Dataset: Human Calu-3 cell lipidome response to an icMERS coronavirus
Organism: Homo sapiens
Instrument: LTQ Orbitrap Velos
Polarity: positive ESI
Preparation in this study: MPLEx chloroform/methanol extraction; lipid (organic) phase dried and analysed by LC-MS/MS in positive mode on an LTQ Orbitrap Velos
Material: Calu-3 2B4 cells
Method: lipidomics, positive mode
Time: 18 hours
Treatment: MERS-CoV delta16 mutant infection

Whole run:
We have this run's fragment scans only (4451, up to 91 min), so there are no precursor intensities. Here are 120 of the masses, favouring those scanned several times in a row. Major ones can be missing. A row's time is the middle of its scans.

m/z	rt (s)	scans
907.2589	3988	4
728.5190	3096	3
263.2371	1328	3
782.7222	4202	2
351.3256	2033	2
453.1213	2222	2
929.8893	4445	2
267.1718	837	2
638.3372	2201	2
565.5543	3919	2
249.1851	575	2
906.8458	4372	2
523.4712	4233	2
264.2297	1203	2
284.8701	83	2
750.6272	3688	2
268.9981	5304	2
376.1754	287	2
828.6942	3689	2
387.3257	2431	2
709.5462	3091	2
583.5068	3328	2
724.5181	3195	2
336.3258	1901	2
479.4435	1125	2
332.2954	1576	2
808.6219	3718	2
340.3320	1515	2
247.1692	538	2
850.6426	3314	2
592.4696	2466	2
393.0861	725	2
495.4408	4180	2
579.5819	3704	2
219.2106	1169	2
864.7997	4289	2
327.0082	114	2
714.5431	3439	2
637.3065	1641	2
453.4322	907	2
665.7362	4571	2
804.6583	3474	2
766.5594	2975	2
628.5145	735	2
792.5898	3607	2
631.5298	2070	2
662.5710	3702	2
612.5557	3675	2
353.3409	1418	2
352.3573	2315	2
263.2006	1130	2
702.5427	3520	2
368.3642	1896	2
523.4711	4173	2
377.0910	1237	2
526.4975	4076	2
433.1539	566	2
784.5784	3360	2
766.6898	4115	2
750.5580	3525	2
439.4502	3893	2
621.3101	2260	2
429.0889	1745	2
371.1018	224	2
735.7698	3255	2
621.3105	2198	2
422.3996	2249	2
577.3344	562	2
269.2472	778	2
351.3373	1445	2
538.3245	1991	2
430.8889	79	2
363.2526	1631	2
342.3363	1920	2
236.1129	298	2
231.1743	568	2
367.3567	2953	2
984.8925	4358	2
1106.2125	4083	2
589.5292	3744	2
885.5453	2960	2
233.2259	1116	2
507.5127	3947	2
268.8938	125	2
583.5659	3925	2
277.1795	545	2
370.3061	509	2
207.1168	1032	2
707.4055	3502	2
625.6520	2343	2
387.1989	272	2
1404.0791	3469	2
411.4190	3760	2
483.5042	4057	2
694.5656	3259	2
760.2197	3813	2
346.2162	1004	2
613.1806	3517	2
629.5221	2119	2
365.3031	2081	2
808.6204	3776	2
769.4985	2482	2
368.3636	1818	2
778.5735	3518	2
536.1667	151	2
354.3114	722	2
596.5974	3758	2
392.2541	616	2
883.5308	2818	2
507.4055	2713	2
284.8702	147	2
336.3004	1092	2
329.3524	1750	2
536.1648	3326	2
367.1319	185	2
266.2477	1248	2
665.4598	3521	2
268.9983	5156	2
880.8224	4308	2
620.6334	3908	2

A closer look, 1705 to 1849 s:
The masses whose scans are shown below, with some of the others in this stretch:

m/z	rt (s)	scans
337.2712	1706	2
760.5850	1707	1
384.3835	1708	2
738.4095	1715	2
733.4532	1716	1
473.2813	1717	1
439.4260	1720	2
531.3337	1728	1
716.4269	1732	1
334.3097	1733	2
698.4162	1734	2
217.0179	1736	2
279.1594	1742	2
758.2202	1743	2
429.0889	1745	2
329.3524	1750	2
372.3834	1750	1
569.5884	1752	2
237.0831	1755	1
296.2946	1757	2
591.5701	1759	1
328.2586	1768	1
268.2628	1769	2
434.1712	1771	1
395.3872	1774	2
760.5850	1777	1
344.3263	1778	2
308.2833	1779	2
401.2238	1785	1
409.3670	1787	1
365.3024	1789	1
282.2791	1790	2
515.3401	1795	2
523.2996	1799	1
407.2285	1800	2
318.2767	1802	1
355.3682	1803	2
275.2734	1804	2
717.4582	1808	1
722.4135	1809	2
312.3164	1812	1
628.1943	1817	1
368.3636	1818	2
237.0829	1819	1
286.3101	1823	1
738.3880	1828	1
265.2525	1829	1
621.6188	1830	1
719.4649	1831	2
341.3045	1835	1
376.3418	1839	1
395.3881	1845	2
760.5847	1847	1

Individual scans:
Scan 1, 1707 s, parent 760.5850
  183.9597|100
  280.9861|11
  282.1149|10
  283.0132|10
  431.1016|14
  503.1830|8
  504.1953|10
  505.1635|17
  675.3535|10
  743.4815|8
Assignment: Tentative composition C42H83NO8P+. This scan alone may not settle the call. Some main peaks are unassigned, so the spectrum may be mixed.

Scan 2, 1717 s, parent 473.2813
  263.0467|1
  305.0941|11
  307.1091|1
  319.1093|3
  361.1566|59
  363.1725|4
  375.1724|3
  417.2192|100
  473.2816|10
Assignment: C28H42O4P+; most likely C28H41O4P as [M+H]+. No structure assigned.
Peaks: 305.0941 C16H18O4P+; 361.1566 C20H26O4P+; 417.2192 C24H34O4P+ (C4H8 lost); 473.2816 C28H42O4P+ precursor
Structure candidates for C28H41O4P [M+H]+, most likely first: CC(C)(C)c1cc2c(c(C(C)(C)C)c1)OP(=O)(O)Oc1c-2cc(C(C)(C)C)cc1C(C)(C)C (0.49); CCCc1cc2c(c(C(C)(C)C)c1)OP(=O)(O)Oc1c(cc(CCC)cc1C(C)(C)C)CC2 (0.03); none of these (0.48)

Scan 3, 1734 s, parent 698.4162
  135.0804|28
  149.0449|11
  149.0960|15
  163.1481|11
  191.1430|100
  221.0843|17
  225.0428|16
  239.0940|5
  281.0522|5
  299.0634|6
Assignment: Small ions: 163.1481 C12H19+, 149.0960 C10H13O+, 135.0804 C9H11O+.

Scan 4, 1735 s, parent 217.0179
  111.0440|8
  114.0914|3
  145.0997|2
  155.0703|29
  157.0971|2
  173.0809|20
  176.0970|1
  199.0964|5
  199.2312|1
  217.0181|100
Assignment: Small ions: 111.0440 C6H7O2+.

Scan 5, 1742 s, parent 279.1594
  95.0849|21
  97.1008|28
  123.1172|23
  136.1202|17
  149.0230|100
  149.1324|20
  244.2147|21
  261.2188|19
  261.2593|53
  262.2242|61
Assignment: C16H23O4+; most likely C16H22O4 as [M+H]+. No structure assigned.

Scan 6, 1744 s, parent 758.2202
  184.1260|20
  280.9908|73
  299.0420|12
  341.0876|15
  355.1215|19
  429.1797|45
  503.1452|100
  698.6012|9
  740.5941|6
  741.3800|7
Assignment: Likely siloxane background ion. This scan alone may not settle the call.

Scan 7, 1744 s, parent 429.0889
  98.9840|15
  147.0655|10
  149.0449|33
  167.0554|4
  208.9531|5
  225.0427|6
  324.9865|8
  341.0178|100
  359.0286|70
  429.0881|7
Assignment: Likely siloxane background ion.

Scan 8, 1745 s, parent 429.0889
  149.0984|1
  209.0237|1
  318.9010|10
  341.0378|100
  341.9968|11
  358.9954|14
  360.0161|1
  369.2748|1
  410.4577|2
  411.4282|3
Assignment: Likely siloxane background ion. This scan alone may not settle the call.

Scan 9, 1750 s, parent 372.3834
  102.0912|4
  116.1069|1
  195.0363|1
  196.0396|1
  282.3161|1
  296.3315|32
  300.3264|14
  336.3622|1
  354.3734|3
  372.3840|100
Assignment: C23H50NO2+; most likely C23H49NO2 as [M+H]+. No structure assigned.
Peaks: 102.0912 C5H12NO+; 282.3161 C19H40N+ (C4H10O2 lost); 296.3315 C20H42N+ (C3H8O2 lost); 300.3264 C19H42NO+ (C4H8O lost); 354.3734 C23H48NO+ (H2O lost); 372.3840 C23H50NO2+ precursor

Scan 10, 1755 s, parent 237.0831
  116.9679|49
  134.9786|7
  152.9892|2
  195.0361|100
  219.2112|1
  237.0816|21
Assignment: Likely inorganic or metal-containing ion.

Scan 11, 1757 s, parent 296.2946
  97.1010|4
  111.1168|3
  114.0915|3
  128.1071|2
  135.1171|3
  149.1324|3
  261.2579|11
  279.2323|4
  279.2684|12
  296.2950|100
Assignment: Ion formula C19H38NO+; adduct and structure open.
Peaks: 97.1010 C7H13+; 111.1168 C8H15+; 114.0915 C6H12NO+; 128.1071 C7H14NO+; 135.1171 C10H15+; 149.1324 C11H17+; 261.2579 C19H33+ (H2O + NH3 lost); 279.2684 C19H35O+ (NH3 lost); 296.2950 C19H38NO+ precursor

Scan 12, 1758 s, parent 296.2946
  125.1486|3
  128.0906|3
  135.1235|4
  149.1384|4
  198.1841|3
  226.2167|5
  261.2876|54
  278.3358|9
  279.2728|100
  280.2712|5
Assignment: Tentative composition C19H38NO+. Some main peaks are unassigned, so the spectrum may be mixed.

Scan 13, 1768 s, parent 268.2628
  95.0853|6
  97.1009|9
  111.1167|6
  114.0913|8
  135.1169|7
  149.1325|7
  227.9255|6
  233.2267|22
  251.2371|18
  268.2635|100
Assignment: Ion formula C17H34NO+; adduct and structure open.
Peaks: 95.0853 C7H11+; 97.1009 C7H13+; 111.1167 C8H15+; 114.0913 C6H12NO+; 135.1169 C10H15+; 233.2267 C17H29+ (H2O + NH3 lost); 251.2371 C17H31O+ (NH3 lost); 268.2635 C17H34NO+ precursor

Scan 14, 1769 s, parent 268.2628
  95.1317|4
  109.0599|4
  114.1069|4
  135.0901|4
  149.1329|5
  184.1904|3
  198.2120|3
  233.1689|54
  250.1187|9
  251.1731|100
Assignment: Ion formula C17H34NO+; adduct and structure open. This scan alone may not settle the call. Some main peaks are unassigned, so the spectrum may be mixed.

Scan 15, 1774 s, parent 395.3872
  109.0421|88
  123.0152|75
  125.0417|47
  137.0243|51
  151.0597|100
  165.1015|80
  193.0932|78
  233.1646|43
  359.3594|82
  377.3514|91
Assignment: Ion formula C26H51O2+; adduct and structure open. This scan alone may not settle the call. Some main peaks are unassigned, so the spectrum may be mixed.

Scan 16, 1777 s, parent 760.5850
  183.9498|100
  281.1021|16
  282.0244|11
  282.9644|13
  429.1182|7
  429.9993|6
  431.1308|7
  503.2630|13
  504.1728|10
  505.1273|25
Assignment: Tentative composition C42H83NO8P+. Some main peaks are unassigned, so the spectrum may be mixed.

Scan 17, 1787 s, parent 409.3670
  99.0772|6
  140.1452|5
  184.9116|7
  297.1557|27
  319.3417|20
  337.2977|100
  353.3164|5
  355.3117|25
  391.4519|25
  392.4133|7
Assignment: Ion formula C26H49O3+; adduct and structure open. This scan alone may not settle the call. Some main peaks are unassigned, so the spectrum may be mixed.

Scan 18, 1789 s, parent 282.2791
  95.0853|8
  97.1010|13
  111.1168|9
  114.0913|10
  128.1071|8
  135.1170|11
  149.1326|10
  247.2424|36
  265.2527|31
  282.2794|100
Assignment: [M+H]+ of FA 18:1 amide, C18H35NO; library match, given at the level the spectrum supports. Double-bond position and branching are not determined.
Peaks: 95.0853 C7H11+; 97.1010 C7H13+; 111.1168 C8H15+; 114.0913 C6H12NO+; 128.1071 C7H14NO+; 135.1170 C10H15+; 149.1326 C11H17+; 247.2424 C18H31+ (H2O + NH3 lost); 265.2527 C18H33O+ (NH3 lost); 282.2794 C18H36NO+ precursor

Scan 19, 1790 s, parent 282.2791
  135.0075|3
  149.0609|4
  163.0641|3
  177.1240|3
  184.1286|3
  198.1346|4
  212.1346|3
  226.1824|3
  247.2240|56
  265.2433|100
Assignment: Tentative composition C18H36NO+. Some main peaks are unassigned, so the spectrum may be mixed.

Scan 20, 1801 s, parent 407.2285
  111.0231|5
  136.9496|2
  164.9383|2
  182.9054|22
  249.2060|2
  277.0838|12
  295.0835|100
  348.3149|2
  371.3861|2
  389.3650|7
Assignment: Ion formula C20H39O4S2+; adduct and structure open. This scan alone may not settle the call. Some main peaks are unassigned, so the spectrum may be mixed.

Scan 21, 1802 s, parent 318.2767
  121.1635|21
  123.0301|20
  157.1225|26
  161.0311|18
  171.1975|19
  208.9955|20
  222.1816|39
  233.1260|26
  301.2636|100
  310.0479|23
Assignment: Tentative composition C19H37NNaO+. Another ion of the same compound would help confirm this.

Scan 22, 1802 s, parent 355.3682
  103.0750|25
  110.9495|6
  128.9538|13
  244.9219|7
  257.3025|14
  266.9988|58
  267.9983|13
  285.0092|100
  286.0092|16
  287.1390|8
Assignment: Likely siloxane background ion.

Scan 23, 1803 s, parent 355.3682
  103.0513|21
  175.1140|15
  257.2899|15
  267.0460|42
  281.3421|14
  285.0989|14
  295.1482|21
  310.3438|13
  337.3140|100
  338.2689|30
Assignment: Likely siloxane background ion. This scan alone may not settle the call.

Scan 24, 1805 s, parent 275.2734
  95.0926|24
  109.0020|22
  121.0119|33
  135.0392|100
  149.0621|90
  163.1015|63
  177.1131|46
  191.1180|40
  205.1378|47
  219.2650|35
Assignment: Ion formula C20H35+; adduct and structure open. This scan alone may not settle the call. Some main peaks are unassigned, so the spectrum may be mixed.

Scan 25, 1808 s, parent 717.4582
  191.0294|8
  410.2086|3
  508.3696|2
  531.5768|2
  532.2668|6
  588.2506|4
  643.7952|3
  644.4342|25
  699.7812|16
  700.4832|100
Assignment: Tentative composition C42H61N4O6+. This scan alone may not settle the call. Some main peaks are unassigned, so the spectrum may be mixed.

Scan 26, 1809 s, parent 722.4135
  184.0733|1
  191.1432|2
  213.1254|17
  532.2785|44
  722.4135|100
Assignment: Tentatively Antioxidant TH-1790, Cc1cc(C(C)(C)C)c(O)c(C)c1Cn1c(=O)n(Cc2c(C)cc(C(C)(C)C)c(O)c2C)c(=O)n(Cc2c(C)cc(C(C)(C)C)c(O)c2C)c1=O (C42H57N3O6, [M+Na]+). Likely class: Benzene and substituted derivatives.
Peaks: 191.1432 C13H19O+; 213.1254 C13H18NaO+; 722.4135 C42H57N3NaO6+ precursor
Structure candidates for C42H57N3O6 [M+Na]+, most likely first: Antioxidant TH-1790, Cc1cc(C(C)(C)C)c(O)c(C)c1Cn1c(=O)n(Cc2c(C)cc(C(C)(C)C)c(O)c2C)c(=O)n(Cc2c(C)cc(C(C)(C)C)c(O)c2C)c1=O (0.57); CCc1cc(Cn2c(=O)n(Cc3cc(CC)c(O)c(C(C)(C)C)c3)c(=O)n(Cc3cc(CC)c(O)c(C(C)(C)C)c3)c2=O)cc(C(C)(C)C)c1O (0.04); CC(C)c1cc(Cn2c(=O)n(Cc3cc(C(C)C)c(O)c(C(C)C)c3)c(=O)n(Cc3cc(C(C)C)c(O)c(C(C)C)c3)c2=O)cc(C(C)C)c1O (0.04); none of these (0.35)

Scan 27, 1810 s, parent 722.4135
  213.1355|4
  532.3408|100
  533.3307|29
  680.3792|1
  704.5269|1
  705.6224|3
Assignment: Tentatively Antioxidant TH-1790, Cc1cc(C(C)(C)C)c(O)c(C)c1Cn1c(=O)n(Cc2c(C)cc(C(C)(C)C)c(O)c2C)c(=O)n(Cc2c(C)cc(C(C)(C)C)c(O)c2C)c1=O (C42H57N3O6, [M+Na]+). This scan alone may not settle the call.
Peaks: 533.3307 C37H43NO2+•
Structure candidates for C42H57N3O6 [M+Na]+, most likely first: Antioxidant TH-1790, Cc1cc(C(C)(C)C)c(O)c(C)c1Cn1c(=O)n(Cc2c(C)cc(C(C)(C)C)c(O)c2C)c(=O)n(Cc2c(C)cc(C(C)(C)C)c(O)c2C)c1=O (0.53); CCc1cc(Cn2c(=O)n(Cc3cc(CC)c(O)c(C(C)(C)C)c3)c(=O)n(Cc3cc(CC)c(O)c(C(C)(C)C)c3)c2=O)cc(C(C)(C)C)c1O (0.03); CC(C)c1cc(Cn2c(=O)n(Cc3cc(C(C)C)c(O)c(C(C)C)c3)c(=O)n(Cc3cc(C(C)C)c(O)c(C(C)C)c3)c2=O)cc(C(C)C)c1O (0.03); none of these (0.41)

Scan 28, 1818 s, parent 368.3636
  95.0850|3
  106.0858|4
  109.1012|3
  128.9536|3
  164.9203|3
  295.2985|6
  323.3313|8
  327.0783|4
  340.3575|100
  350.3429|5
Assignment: Tentative formulas, best first: C22H46N3O+ 0.08.

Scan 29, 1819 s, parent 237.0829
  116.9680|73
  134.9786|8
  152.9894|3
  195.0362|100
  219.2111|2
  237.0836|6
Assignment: Likely inorganic or metal-containing ion.

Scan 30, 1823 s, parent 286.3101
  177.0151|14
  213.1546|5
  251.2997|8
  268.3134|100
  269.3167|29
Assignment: Tentative composition C18H40NO+.

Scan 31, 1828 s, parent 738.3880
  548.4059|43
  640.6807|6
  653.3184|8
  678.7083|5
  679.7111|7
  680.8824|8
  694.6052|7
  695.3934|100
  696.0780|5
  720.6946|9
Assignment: Tentative composition C42H57KN3O6+. Another ion of the same compound would help confirm this.

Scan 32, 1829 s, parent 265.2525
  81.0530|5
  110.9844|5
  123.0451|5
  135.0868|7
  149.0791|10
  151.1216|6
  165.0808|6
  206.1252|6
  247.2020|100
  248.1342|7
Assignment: Tentative composition C18H33O+. Another ion of the same compound would help confirm this. Some main peaks are unassigned, so the spectrum may be mixed.

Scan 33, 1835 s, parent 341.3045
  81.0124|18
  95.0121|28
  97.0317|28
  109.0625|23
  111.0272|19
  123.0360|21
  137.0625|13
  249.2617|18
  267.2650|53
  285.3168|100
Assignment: Tentative composition C21H41O3+.

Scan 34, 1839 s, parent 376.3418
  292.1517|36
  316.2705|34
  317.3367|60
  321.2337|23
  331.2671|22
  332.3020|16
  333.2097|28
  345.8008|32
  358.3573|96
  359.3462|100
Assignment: Tentative composition C21H46NO4+. This scan alone may not settle the call.

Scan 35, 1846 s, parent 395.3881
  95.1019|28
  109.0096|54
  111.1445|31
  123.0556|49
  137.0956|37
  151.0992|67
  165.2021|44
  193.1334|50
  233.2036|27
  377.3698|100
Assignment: Ion formula C26H51O2+; adduct and structure open. This scan alone may not settle the call. Some main peaks are unassigned, so the spectrum may be mixed.

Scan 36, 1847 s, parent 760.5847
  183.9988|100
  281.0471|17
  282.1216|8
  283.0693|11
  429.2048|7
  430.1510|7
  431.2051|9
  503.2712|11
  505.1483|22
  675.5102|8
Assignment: Ion formula C42H83NO8P+; adduct and structure open. This scan alone may not settle the call.

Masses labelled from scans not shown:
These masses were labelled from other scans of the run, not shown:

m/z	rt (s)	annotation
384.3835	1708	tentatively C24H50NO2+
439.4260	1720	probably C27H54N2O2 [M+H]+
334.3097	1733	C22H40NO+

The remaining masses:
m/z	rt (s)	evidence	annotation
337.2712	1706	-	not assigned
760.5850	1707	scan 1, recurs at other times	tentatively C42H83NO8P+ (the spectrum may be mixed) (perhaps background, or a peak's tail)
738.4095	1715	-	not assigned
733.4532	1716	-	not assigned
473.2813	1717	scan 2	probably C28H41O4P [M+H]+
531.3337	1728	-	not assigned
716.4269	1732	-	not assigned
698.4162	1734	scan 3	not assigned
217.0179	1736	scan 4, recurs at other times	not assigned (perhaps background, or a peak's tail)
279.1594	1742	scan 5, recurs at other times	probably C16H22O4 [M+H]+ (perhaps background, or a peak's tail)
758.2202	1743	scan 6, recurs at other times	probably a siloxane background ion (perhaps background, or a peak's tail)
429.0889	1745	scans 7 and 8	probably a siloxane background ion
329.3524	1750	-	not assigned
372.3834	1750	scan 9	probably C23H49NO2 [M+H]+
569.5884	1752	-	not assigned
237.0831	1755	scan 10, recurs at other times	probably an inorganic or metal-containing ion (perhaps background, or a peak's tail)
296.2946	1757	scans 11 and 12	C19H38NO+
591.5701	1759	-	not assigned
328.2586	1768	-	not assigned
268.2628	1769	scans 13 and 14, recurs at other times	C17H34NO+ (perhaps background, or a peak's tail)
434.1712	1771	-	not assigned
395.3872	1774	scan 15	probably C26H51O2+ (the spectrum may be mixed)
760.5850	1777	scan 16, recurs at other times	tentatively C42H83NO8P+ (the spectrum may be mixed) (perhaps background, or a peak's tail)
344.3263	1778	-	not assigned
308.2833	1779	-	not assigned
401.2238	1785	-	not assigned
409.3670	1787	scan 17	probably C26H49O3+ (the spectrum may be mixed)
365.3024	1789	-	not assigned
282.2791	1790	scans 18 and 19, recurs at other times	putatively FA 18:1 amide, C18H35NO [M+H]+, usually a lab contaminant (perhaps background, or a peak's tail)
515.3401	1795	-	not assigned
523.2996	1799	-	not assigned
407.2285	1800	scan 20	probably C20H39O4S2+ (the spectrum may be mixed)
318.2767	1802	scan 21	tentatively C19H37NNaO+
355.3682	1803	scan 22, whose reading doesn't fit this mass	not assigned
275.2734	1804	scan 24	probably C20H35+ (the spectrum may be mixed)
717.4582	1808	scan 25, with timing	probably [M+NH4]+ of the molecule that gives 722.4135 (tentatively Antioxidant TH-1790), usually a lab contaminant
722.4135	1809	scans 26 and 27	tentatively Antioxidant TH-1790, C42H57N3O6 [M+Na]+, usually a lab contaminant
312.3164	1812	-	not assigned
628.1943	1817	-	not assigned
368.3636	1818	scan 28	not assigned
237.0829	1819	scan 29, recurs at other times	probably an inorganic or metal-containing ion (perhaps background, or a peak's tail)
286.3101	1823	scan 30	tentatively C18H40NO+
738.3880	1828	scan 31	tentatively C42H57KN3O6+
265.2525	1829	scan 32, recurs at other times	tentatively C18H33O+ (the spectrum may be mixed) (perhaps background, or a peak's tail)
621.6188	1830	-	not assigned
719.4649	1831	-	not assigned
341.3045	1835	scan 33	tentatively C21H41O3+
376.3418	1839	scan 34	tentatively C21H46NO4+
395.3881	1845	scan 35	probably C26H51O2+ (the spectrum may be mixed)
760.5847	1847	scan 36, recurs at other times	probably C42H83NO8P+ (perhaps background, or a peak's tail)

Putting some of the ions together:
- At 1809 s, 2 masses probably come from one molecule, tentatively Antioxidant TH-1790 (C42H57N3O6), usually a lab contaminant: 722.4135 [M+Na]+ and 717.4582 [M+NH4]+.